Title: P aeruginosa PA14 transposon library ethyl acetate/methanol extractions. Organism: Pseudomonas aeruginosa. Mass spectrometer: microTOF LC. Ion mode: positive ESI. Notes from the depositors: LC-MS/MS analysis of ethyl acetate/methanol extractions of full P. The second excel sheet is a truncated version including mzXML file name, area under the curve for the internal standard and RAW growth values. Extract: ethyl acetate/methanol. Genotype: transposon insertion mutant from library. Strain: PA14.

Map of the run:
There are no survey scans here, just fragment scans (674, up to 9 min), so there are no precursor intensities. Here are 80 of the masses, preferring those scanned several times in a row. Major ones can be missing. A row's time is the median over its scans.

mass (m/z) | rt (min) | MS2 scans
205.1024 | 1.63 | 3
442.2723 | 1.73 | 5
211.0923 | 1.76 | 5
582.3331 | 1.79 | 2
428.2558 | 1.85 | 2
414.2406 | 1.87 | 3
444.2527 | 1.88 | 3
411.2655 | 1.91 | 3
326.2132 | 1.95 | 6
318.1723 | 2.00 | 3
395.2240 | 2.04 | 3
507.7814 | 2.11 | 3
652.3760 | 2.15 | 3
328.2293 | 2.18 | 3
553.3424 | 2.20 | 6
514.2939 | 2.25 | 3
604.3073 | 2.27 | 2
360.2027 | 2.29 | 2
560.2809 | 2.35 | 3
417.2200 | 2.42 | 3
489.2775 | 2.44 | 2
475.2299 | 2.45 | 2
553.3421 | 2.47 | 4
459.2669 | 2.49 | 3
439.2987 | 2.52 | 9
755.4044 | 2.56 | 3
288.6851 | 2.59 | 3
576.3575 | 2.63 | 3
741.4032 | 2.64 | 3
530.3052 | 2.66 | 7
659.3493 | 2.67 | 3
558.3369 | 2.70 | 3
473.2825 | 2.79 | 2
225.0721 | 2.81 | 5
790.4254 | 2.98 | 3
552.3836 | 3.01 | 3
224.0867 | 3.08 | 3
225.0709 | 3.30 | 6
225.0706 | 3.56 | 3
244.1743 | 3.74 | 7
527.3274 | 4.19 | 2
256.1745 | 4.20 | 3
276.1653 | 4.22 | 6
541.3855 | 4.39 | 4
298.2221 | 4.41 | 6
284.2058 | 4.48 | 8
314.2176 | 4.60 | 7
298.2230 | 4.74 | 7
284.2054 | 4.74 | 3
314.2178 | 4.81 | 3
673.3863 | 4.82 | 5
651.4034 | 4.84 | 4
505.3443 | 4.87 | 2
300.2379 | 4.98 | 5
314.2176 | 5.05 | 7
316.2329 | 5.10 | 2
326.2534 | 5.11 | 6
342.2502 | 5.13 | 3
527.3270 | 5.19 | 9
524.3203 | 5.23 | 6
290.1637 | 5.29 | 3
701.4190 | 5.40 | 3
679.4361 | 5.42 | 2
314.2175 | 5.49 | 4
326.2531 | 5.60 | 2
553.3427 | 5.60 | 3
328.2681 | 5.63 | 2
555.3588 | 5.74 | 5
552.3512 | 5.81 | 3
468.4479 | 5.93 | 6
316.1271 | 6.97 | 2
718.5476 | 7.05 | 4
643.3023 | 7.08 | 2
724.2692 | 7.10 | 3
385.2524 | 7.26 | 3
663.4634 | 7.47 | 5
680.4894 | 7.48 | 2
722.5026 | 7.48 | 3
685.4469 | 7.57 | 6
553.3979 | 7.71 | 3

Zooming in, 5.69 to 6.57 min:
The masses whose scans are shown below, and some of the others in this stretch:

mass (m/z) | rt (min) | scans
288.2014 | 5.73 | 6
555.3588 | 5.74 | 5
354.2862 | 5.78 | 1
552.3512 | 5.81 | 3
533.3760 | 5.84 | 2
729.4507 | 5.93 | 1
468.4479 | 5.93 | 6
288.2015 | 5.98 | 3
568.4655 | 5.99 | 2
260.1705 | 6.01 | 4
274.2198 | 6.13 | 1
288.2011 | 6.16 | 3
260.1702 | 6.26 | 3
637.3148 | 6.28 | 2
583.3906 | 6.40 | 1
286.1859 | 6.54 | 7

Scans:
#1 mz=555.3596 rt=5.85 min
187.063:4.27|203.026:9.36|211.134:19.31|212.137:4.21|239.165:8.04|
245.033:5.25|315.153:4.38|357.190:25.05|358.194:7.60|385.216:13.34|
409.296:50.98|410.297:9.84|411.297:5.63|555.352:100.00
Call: Tentatively CCCCCCCCCC(CC(=O)O)OC(=O)CC(CCCCCCC)OC1OC(C)C(O)C(O)C1O or a related isomer (C28H52O9, [M+Na]+). Estimated probability 0.51.
Structure candidates for C28H52O9 [M+Na]+, most likely first: CCCCCCCCCC(CC(=O)O)OC(=O)CC(CCCCCCC)OC1OC(C)C(O)C(O)C1O, p=0.41; CCCCCCCCCC(CC(=O)OC(CCCCCCC)CC(=O)O)OC1OC(C)C(O)C(O)C1O, p=0.14; none of these, p=0.45
Fragment ions: 211.134 C12H19O3+; 239.165 C14H23O3+; 385.216 C18H34NaO7+; 411.297 C20H43O8+; 555.352 precursor

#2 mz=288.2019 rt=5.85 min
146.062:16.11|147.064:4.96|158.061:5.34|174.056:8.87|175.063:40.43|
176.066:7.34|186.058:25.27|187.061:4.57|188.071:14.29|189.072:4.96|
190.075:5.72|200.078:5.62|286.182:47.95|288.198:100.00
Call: Probably not a sample metabolite as such: calcium adduct ion, CaC17H30N+. Estimated probability 0.56.

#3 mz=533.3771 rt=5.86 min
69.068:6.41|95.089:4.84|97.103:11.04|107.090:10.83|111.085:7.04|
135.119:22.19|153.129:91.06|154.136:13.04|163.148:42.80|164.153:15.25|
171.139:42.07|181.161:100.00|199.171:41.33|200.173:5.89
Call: Tentatively CCCCCCCCCC(CC(=O)OC(CCCCCCC)CC(=O)O)OC1OC(C)C(O)C(O)C1O or a related isomer (C28H52O9, [M+H]+). Estimated probability 0.52. Likely class: Fatty Acyls.
Structure candidates for C28H52O9 [M+H]+, most likely first: CCCCCCCCCC(CC(=O)OC(CCCCCCC)CC(=O)O)OC1OC(C)C(O)C(O)C1O, p=0.26; CCCCCCCCCC(CC(=O)O)OC(=O)CC(CCCCCCC)OC1OC(C)C(O)C(O)C1O, p=0.18; none of these, p=0.56
Fragment ions: 69.068 C5H9+; 135.119 C10H15+; 163.148 C12H19+; 171.139 C10H19O2+; 181.161 C12H21O+; 199.171 C12H23O2+

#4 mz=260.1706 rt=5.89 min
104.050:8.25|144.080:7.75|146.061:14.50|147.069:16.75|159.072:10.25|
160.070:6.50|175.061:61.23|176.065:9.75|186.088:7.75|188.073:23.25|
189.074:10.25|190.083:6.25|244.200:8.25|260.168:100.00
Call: Probably not a sample metabolite as such: calcium adduct ion, CaC15H26N+. A better scan would help confirm this. Estimated probability 0.66.

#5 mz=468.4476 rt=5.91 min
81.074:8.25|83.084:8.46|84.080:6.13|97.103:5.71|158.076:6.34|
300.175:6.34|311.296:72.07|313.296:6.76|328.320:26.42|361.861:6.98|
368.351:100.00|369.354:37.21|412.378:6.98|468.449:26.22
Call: Best ion formula, uncertain: C29H58NO3+. A better scan would help confirm this. Estimated probability 0.60.
Structure candidates for C29H57NO3 [M+H]+, most likely first: CCCCCCCCCCCCCCCCCC(=O)OCCN1C(C)(C)CC(O)CC1(C)C, p=0.39; none of these, p=0.61
Fragment ions: 83.084 C6H11+; 84.080 C5H10N+; 97.103 C7H13+; 311.296 C20H39O2+; 328.320 C20H42NO2+; 368.351 C23H46NO2+; 412.378 C25H50NO3+

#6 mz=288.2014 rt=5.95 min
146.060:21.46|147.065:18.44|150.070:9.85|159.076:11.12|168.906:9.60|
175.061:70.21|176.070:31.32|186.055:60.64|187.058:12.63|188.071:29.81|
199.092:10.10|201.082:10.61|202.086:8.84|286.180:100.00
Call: Probably not a sample metabolite as such: calcium adduct ion, CaC17H30N+. Estimated probability 0.56.

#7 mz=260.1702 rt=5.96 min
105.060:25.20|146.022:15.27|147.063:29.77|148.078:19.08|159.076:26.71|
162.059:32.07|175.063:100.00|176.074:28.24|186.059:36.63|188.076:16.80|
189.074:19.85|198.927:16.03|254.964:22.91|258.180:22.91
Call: Probably not a sample metabolite as such: calcium adduct ion, CaC15H26N+. A better scan would help confirm this. Estimated probability 0.70.

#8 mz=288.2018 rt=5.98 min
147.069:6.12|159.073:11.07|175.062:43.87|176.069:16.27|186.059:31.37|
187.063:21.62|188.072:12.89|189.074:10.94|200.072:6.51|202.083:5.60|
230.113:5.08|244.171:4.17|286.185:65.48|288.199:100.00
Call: Probably not a sample metabolite as such: calcium adduct ion, CaC17H30N+. Estimated probability 0.56.

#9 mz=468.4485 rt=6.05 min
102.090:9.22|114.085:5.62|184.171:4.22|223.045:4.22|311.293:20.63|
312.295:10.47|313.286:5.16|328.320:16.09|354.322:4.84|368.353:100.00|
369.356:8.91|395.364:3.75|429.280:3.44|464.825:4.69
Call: Tentatively CCCCCCCCCCCCCCCCCC(=O)OCCN1C(C)(C)CC(O)CC1(C)C or a related isomer (C29H57NO3, [M+H]+). Estimated probability 0.66.
Fragment ions: 102.090 C5H12NO+; 184.171 C11H22NO+; 311.293 C20H39O2+; 328.320 C20H42NO2+; 368.353 C23H46NO2+

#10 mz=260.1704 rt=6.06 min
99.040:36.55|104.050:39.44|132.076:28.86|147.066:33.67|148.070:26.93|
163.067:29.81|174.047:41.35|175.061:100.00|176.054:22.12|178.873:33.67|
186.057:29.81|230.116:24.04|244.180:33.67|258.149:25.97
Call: Probably not a sample metabolite as such: calcium adduct ion, CaC15H26N+. A better scan would help confirm this. Estimated probability 0.71.

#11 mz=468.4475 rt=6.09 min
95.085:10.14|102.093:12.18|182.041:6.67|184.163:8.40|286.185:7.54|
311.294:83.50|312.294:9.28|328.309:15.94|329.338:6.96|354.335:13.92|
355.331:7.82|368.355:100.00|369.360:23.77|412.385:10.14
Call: Tentatively CCCCCCCCCCCCCCCCCC(=O)OCCN1C(C)(C)CC(O)CC1(C)C or a related isomer (C29H57NO3, [M+H]+). A better scan would help confirm this. Estimated probability 0.60.
Fragment ions: 95.085 C7H11+; 311.294 C20H39O2+; 329.338 C21H45O2+; 354.335 C22H44NO2+; 368.355 C23H46NO2+

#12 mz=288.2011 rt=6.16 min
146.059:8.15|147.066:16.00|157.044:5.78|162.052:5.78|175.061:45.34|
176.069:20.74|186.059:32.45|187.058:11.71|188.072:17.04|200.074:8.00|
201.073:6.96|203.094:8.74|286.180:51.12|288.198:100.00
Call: Best ion formula, uncertain: C18H26NO2+.

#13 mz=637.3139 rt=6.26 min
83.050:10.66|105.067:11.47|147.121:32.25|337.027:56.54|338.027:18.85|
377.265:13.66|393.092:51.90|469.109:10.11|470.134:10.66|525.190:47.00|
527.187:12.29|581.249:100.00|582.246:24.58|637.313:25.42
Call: Best ion formula, uncertain: C33H51O8P2+. A better scan would help confirm this. Estimated probability 0.70.
Structure candidates for C33H50O8P2 [M+H]+, most likely first: CC(C)(C)c1ccc(OP2(=O)OCC3(CO2)COP(=O)(Oc2ccc(C(C)(C)C)cc2C(C)(C)C)OC3)c(C(C)(C)C)c1, p=0.30; none of these, p=0.70
Fragment ions: 83.050 C5H7O+; 581.249 C29H43O8P2+; 637.313 precursor

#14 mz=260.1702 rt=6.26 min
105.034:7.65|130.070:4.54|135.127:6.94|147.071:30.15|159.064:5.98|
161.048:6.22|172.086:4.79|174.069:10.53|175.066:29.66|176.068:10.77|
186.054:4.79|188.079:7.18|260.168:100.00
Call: Probably not a sample metabolite as such: calcium adduct ion, CaC15H26N+. A better scan would help confirm this. Estimated probability 0.70.

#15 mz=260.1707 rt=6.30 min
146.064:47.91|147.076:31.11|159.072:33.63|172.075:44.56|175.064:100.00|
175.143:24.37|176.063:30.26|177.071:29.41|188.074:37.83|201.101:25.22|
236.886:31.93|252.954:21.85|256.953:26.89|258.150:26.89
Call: Probably not a sample metabolite as such: calcium adduct ion, CaC15H26N+. A better scan would help confirm this. Estimated probability 0.64.

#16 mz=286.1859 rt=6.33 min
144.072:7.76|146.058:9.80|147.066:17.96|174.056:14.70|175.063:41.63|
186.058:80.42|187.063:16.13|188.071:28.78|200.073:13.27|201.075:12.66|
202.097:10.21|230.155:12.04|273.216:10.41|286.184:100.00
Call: Probably not a sample metabolite as such: calcium adduct ion, CaC17H28N+. A better scan would help confirm this. Estimated probability 0.61.

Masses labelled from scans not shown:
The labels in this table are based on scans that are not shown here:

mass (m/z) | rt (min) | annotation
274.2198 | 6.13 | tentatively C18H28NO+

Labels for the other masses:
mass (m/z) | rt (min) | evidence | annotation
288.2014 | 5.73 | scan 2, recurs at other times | probably a calcium adduct ion (perhaps background, or a peak's tail)
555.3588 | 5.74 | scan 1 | tentatively CCCCCCCCCC(CC(=O)O)OC(=O)CC(CCCCCCC)OC1OC(C)C(O)C(O)C1O or an isomer, C28H52O9 [M+Na]+
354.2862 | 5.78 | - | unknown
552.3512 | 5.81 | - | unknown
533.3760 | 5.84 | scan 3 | tentatively CCCCCCCCCC(CC(=O)OC(CCCCCCC)CC(=O)O)OC1OC(C)C(O)C(O)C1O or an isomer, C28H52O9 [M+H]+
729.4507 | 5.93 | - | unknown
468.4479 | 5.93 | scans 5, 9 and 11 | tentatively CCCCCCCCCCCCCCCCCC(=O)OCCN1C(C)(C)CC(O)CC1(C)C or an isomer, C29H57NO3 [M+H]+, usually a lab contaminant
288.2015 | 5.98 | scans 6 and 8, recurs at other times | probably a calcium adduct ion (perhaps background, or a peak's tail)
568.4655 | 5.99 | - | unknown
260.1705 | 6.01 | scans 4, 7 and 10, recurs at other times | probably a calcium adduct ion (perhaps background, or a peak's tail)
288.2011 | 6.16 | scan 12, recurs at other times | tentatively C18H26NO2+ (perhaps background, or a peak's tail)
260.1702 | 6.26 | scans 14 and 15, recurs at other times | probably a calcium adduct ion (perhaps background, or a peak's tail)
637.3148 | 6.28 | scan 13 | tentatively C33H51O8P2+
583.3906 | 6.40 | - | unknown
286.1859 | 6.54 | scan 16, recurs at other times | probably a calcium adduct ion (perhaps background, or a peak's tail)